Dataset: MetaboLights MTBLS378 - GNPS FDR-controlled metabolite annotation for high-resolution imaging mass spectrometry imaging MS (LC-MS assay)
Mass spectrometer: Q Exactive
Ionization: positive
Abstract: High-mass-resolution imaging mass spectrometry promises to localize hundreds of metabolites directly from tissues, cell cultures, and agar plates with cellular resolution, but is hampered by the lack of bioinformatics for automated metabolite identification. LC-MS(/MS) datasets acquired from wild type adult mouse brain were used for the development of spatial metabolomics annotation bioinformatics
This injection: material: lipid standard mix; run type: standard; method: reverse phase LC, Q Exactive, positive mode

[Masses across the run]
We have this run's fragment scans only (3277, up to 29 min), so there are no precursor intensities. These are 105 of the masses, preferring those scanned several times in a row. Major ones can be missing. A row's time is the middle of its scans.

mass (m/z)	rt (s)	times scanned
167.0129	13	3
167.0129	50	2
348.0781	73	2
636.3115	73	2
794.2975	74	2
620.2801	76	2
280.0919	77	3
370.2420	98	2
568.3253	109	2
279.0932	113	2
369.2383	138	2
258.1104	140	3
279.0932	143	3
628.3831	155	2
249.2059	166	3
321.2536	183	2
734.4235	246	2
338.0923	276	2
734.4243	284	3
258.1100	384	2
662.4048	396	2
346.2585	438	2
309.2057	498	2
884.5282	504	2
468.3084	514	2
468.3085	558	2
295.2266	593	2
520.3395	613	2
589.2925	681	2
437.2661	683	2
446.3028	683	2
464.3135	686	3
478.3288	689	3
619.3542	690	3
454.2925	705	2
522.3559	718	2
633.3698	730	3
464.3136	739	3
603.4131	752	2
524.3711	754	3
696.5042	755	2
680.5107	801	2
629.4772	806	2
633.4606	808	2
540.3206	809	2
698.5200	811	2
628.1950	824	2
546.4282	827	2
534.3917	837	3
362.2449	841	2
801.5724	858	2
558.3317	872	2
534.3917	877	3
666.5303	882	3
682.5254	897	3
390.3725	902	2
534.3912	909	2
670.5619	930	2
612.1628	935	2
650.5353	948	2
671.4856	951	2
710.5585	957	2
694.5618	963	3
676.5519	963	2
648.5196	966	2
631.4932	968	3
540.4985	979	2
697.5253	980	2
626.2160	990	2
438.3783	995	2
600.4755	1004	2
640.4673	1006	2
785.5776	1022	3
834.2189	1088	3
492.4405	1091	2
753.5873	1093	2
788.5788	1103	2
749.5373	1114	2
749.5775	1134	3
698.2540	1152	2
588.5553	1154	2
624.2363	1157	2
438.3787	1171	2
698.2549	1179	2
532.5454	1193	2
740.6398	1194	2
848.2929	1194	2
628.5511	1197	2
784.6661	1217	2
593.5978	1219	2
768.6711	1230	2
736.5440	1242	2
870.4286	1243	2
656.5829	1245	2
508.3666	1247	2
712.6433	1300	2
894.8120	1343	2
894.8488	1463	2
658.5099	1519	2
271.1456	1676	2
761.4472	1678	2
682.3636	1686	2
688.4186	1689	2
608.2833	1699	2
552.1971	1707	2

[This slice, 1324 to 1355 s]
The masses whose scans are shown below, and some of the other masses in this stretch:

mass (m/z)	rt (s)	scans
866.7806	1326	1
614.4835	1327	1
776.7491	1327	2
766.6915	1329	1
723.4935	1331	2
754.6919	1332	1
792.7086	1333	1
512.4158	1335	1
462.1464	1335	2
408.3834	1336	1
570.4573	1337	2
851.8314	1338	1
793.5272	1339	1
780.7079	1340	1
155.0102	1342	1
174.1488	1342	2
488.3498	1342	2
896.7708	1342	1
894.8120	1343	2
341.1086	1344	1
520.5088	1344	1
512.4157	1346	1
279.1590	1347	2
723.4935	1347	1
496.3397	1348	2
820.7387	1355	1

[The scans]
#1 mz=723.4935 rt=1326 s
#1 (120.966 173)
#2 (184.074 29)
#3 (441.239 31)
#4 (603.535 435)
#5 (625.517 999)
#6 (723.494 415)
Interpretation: Likely formula C39H73O8P ([M+Na]+, ion C39H73NaO8P+). Confidence 0.97. Likely class: Glycerophospholipids.
Peak formulas, by exact mass: 723.494 C39H73NaO8P+ (precursor); 625.517 C39H70NaO4+; 603.535 C37H72NaO4+

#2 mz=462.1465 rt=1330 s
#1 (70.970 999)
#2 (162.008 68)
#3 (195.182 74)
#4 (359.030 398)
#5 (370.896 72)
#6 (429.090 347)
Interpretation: Likely siloxane background ion. A better scan would help confirm this. Confidence 0.93.

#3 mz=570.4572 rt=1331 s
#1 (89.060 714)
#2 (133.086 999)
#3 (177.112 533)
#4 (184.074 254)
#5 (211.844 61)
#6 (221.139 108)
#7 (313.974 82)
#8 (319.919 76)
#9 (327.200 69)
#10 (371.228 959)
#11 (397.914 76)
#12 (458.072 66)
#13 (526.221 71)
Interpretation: Likely formula C29H60O9 ([M+NH4]+, ion C29H64NO9+). Confidence 0.92. Likely class: Organooxygen compounds.
Structure candidates for C29H60O9 [M+NH4]+, most likely first: CCCCCCCCCCCC(C)OCCOCCOCCOCCOCCOCCOCCOCCO 0.26; CCCCCCCCCCCCCOCCOCCOCCOCCOCCOCCOCCOCCO 0.14; CCCCCCCCCCC(CC)OCCOCCOCCOCCOCCOCCOCCOCCO (in silico) 0.04; CCCCCCC(CCCCCC)OCCOCCOCCOCCOCCOCCOCCOCCO (in silico) 0.03; other 0.53
Peak formulas, by exact mass: 371.228 C16H35O9+; 221.139 C10H21O5+; 177.112 C8H17O4+; 133.086 C6H13O3+; 89.060 C4H9O2+

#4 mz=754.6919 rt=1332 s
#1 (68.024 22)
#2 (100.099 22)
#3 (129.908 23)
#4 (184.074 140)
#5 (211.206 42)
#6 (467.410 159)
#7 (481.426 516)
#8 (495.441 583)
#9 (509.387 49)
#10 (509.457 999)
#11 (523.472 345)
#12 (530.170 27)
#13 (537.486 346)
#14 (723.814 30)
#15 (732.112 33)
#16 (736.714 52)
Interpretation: Lipid: TG 43:0 (C46H88O6, [M+NH4]+).
Peak formulas, by exact mass: 523.472 C33H63O4+; 509.457 C32H61O4+; 495.441 C31H59O4+; 481.426 C30H57O4+; 467.410 C29H55O4+; 211.206 C14H27O+

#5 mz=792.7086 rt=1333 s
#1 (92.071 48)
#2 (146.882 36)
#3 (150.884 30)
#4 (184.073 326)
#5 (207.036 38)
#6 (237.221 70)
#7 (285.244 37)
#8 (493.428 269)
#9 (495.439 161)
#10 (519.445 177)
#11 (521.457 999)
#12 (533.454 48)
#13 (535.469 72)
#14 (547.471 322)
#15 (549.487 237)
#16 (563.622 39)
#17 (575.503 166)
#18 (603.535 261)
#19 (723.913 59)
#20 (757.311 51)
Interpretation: triacylglycerol; TG 46:2; C49H90O6; [M+NH4]+.
Peak formulas, by exact mass: 603.535 C39H71O4+; 575.503 C37H67O4+; 549.487 C35H65O4+; 521.457 C33H61O4+; 237.221 C16H29O+; 92.071 C3H10NO2+

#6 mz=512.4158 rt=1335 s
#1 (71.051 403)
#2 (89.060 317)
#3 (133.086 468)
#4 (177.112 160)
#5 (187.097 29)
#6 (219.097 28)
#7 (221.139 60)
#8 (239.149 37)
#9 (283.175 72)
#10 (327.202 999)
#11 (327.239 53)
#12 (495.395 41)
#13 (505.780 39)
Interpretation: Likely formula C26H54O8 ([M+NH4]+, ion C26H58NO8+). Confidence 0.95. Likely class: Organooxygen compounds.
Structure candidates for C26H54O8 [M+NH4]+, most likely first: Dodecylheptaglycol, CCCCCCCCCCCCOCCOCCOCCOCCOCCOCCOCCO 0.18; CCCCCCCCCCC(C)OCCOCCOCCOCCOCCOCCOCCO (in silico) 0.07; CCCCCCCC(CCCC)OCCOCCOCCOCCOCCOCCOCCO 0.06; other 0.69
Peak formulas, by exact mass: 327.202 C14H31O8+; 221.139 C10H21O5+; 177.112 C8H17O4+; 133.086 C6H13O3+; 89.060 C4H9O2+

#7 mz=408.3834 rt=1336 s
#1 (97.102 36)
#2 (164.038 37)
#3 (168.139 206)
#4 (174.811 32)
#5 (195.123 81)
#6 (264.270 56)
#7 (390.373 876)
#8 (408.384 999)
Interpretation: Composition C26H50NO2+; not identified further. Confidence 0.99.
Peak formulas, by exact mass: 408.384 C26H50NO2+ (precursor); 390.373 C26H48NO+; 264.270 C18H34N+; 168.139 C10H18NO+; 97.102 C7H13+

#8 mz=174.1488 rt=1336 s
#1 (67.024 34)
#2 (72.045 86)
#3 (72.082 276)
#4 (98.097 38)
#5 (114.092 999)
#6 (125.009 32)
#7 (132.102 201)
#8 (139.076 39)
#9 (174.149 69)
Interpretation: Likely formula C9H19NO2 ([M+H]+, ion C9H20NO2+). Confidence 0.97.
Structure candidates for C9H19NO2 [M+H]+, most likely first: CC(=O)CC(C)NC(C)(C)CO (in silico) 0.14; other 0.86
Peak formulas, by exact mass: 174.149 C9H20NO2+ (precursor); 132.102 C6H14NO2+; 114.092 C6H12NO+; 72.082 C4H10N+; 72.045 C3H6NO+

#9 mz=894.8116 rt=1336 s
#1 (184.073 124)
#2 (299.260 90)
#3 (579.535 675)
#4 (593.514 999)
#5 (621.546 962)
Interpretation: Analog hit: TG 52:1 | [M+NH4]+ | delta +15.9949 | +O. Likely C55H104O7, observed as [M+NH4]+. Suggests an extra oxygen (hydroxylated or oxidized form). The scaffold is a hypothesis.
Peak formulas, by exact mass: 593.514 C37H69O5+; 579.535 C37H71O4+

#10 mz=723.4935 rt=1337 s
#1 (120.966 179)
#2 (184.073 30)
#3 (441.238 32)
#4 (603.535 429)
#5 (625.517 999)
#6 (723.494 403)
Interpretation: Likely formula C39H73O8P ([M+Na]+, ion C39H73NaO8P+). Confidence 0.97. Likely class: Glycerophospholipids.
Peak formulas, by exact mass: 723.494 C39H73NaO8P+ (precursor); 625.517 C39H70NaO4+; 603.535 C37H72NaO4+

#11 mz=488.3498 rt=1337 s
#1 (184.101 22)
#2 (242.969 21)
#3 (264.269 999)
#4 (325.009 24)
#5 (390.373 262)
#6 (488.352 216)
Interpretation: Probably CerP 26:1;O2, C26H52NO6P, as [M+H-H2O]+. Confidence 0.81.
Peak formulas, by exact mass: 488.352 C26H51NO5P+ (precursor); 390.373 C26H48NO+; 264.269 C18H34N+

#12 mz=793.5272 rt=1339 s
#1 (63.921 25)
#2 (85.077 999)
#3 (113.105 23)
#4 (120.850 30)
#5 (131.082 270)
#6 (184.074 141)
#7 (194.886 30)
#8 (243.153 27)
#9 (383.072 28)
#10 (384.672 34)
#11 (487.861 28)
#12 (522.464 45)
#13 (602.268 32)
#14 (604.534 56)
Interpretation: Low-mass fragments fit 131.082 C5H11N2O2+, 85.077 C4H9N2+. No formula scored well. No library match.

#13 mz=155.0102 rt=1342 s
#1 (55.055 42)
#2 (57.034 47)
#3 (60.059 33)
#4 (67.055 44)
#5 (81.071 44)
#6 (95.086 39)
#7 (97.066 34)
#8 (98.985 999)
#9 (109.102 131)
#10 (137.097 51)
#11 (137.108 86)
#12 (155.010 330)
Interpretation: Composition C3H8O5P+; not identified further. Confidence 0.99.
Peak formulas, by exact mass: 155.010 C3H8O5P+ (precursor); 98.985 H4O4P+; 57.034 C3H5O+

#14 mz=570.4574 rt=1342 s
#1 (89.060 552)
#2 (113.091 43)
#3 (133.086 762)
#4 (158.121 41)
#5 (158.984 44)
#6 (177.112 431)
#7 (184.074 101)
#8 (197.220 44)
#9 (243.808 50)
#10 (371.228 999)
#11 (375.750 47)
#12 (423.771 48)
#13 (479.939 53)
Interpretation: Likely formula C29H60O9 ([M+NH4]+, ion C29H64NO9+). Confidence 0.91.
Structure candidates for C29H60O9 [M+NH4]+, most likely first: CCCCCCCCCCCC(C)OCCOCCOCCOCCOCCOCCOCCOCCO 0.23; CCCCCCCCCCCCCOCCOCCOCCOCCOCCOCCOCCOCCO 0.06; CCCCCCC(CCCCCC)OCCOCCOCCOCCOCCOCCOCCOCCO (in silico) 0.03; other 0.68
Peak formulas, by exact mass: 371.228 C16H35O9+; 177.112 C8H17O4+; 133.086 C6H13O3+; 89.060 C4H9O2+

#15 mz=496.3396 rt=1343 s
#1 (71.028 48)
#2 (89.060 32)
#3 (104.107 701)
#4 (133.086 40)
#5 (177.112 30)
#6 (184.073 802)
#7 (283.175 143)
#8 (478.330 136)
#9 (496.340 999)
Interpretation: Fragments are those of a lysophosphatidylcholine. Mass fits LPC 16:0, C24H50NO7P, as [M+H]+.
Peak formulas, by exact mass: 496.340 C24H51NO7P+ (precursor); 478.330 C24H49NO6P+; 104.107 C5H14NO+

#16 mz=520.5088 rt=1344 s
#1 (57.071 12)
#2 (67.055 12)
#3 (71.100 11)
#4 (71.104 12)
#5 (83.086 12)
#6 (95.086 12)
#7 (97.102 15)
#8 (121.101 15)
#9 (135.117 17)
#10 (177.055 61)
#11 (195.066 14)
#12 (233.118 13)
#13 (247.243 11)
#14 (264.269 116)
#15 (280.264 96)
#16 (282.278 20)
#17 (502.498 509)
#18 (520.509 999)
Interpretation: Composition C34H66NO2+; not identified further. Confidence 1.00.
Peak formulas, by exact mass: 520.509 C34H66NO2+ (precursor); 502.498 C34H64NO+; 280.264 C18H34NO+; 264.269 C18H34N+

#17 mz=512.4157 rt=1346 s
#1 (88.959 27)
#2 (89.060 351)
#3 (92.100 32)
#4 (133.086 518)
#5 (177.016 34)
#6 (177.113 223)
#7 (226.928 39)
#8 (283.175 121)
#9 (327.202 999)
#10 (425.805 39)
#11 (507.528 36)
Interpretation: Likely formula C26H54O8 ([M+NH4]+, ion C26H58NO8+). Confidence 0.94. Likely class: Organooxygen compounds.
Structure candidates for C26H54O8 [M+NH4]+, most likely first: Dodecylheptaglycol, CCCCCCCCCCCCOCCOCCOCCOCCOCCOCCOCCO 0.18; CCCCCCCCCCC(C)OCCOCCOCCOCCOCCOCCOCCO (in silico) 0.07; CCCCCCCC(CCCC)OCCOCCOCCOCCOCCOCCOCCO 0.06; other 0.69
Peak formulas, by exact mass: 327.202 C14H31O8+; 283.175 C12H27O7+; 177.113 C8H17O4+; 133.086 C6H13O3+; 89.060 C4H9O2+

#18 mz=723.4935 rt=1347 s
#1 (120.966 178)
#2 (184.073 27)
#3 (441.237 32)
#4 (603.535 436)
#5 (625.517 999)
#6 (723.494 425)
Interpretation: Likely formula C39H73O8P ([M+Na]+, ion C39H73NaO8P+). Confidence 0.97. Likely class: Glycerophospholipids.
Peak formulas, by exact mass: 723.494 C39H73NaO8P+ (precursor); 625.517 C39H70NaO4+; 603.535 C37H72NaO4+

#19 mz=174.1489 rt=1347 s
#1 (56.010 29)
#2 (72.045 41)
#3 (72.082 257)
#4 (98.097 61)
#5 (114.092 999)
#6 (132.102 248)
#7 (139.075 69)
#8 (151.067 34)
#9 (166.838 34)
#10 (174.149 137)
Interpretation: Likely formula C9H19NO2 ([M+H]+, ion C9H20NO2+). Confidence 0.97.
Structure candidates for C9H19NO2 [M+H]+, most likely first: CC(=O)CC(C)NC(C)(C)CO (in silico) 0.14; other 0.86
Peak formulas, by exact mass: 174.149 C9H20NO2+ (precursor); 132.102 C6H14NO2+; 114.092 C6H12NO+; 98.097 C6H12N+; 72.082 C4H10N+; 72.045 C3H6NO+

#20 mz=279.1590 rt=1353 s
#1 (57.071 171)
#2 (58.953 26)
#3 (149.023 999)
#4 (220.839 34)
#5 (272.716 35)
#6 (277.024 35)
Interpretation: Likely formula C16H22O4 ([M+H]+, ion C16H23O4+). Confidence 0.97. Likely class: Benzene and substituted derivatives.
Peak formulas, by exact mass: 149.023 C8H5O3+; 57.071 C4H9+

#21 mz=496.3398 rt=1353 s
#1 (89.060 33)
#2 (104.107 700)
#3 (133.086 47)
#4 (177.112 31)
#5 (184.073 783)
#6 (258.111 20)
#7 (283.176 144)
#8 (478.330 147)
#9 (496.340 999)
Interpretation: Level 3: LPC 16:0 | C24H50NO7P | [M+H]+.
Peak formulas, by exact mass: 496.340 C24H51NO7P+ (precursor); 478.330 C24H49NO6P+; 104.107 C5H14NO+

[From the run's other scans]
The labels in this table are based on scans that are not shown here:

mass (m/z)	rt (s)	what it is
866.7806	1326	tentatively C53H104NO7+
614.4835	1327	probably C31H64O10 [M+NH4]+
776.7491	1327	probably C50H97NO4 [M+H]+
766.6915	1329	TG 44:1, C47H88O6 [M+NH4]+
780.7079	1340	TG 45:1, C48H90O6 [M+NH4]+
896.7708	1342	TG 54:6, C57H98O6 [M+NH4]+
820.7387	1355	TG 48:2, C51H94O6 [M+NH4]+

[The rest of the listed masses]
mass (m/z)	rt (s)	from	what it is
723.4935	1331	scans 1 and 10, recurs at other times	probably C39H73O8P [M+Na]+ (perhaps background, or a peak's tail)
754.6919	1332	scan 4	TG 43:0, C46H88O6 [M+NH4]+
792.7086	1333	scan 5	TG 46:2, C49H90O6 [M+NH4]+
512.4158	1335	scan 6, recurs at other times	probably C26H54O8 [M+NH4]+ (perhaps background, or a peak's tail)
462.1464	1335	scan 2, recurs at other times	probably a siloxane background ion (perhaps background, or a peak's tail)
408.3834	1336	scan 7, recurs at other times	C26H50NO2+ (perhaps background, or a peak's tail)
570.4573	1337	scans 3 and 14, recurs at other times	probably C29H60O9 [M+NH4]+ (perhaps background, or a peak's tail)
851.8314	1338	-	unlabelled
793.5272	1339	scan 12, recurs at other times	unlabelled (perhaps background, or a peak's tail)
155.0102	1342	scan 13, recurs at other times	C3H8O5P+ (perhaps background, or a peak's tail)
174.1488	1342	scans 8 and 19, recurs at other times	probably C9H19NO2 [M+H]+ (perhaps background, or a peak's tail)
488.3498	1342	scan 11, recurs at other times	likely CerP 26:1;O2, C26H52NO6P [M+H-H2O]+, often an added standard (perhaps background, or a peak's tail)
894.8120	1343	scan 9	probably C55H104O7 [M+NH4]+
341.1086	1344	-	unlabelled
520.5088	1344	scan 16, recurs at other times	C34H66NO2+ (perhaps background, or a peak's tail)
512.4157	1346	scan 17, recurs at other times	probably C26H54O8 [M+NH4]+ (perhaps background, or a peak's tail)
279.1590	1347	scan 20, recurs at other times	probably C16H22O4 [M+H]+ (perhaps background, or a peak's tail)
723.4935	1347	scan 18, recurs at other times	probably C39H73O8P [M+Na]+ (perhaps background, or a peak's tail)
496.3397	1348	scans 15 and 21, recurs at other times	LPC 16:0, C24H50NO7P [M+H]+ (perhaps background, or a peak's tail)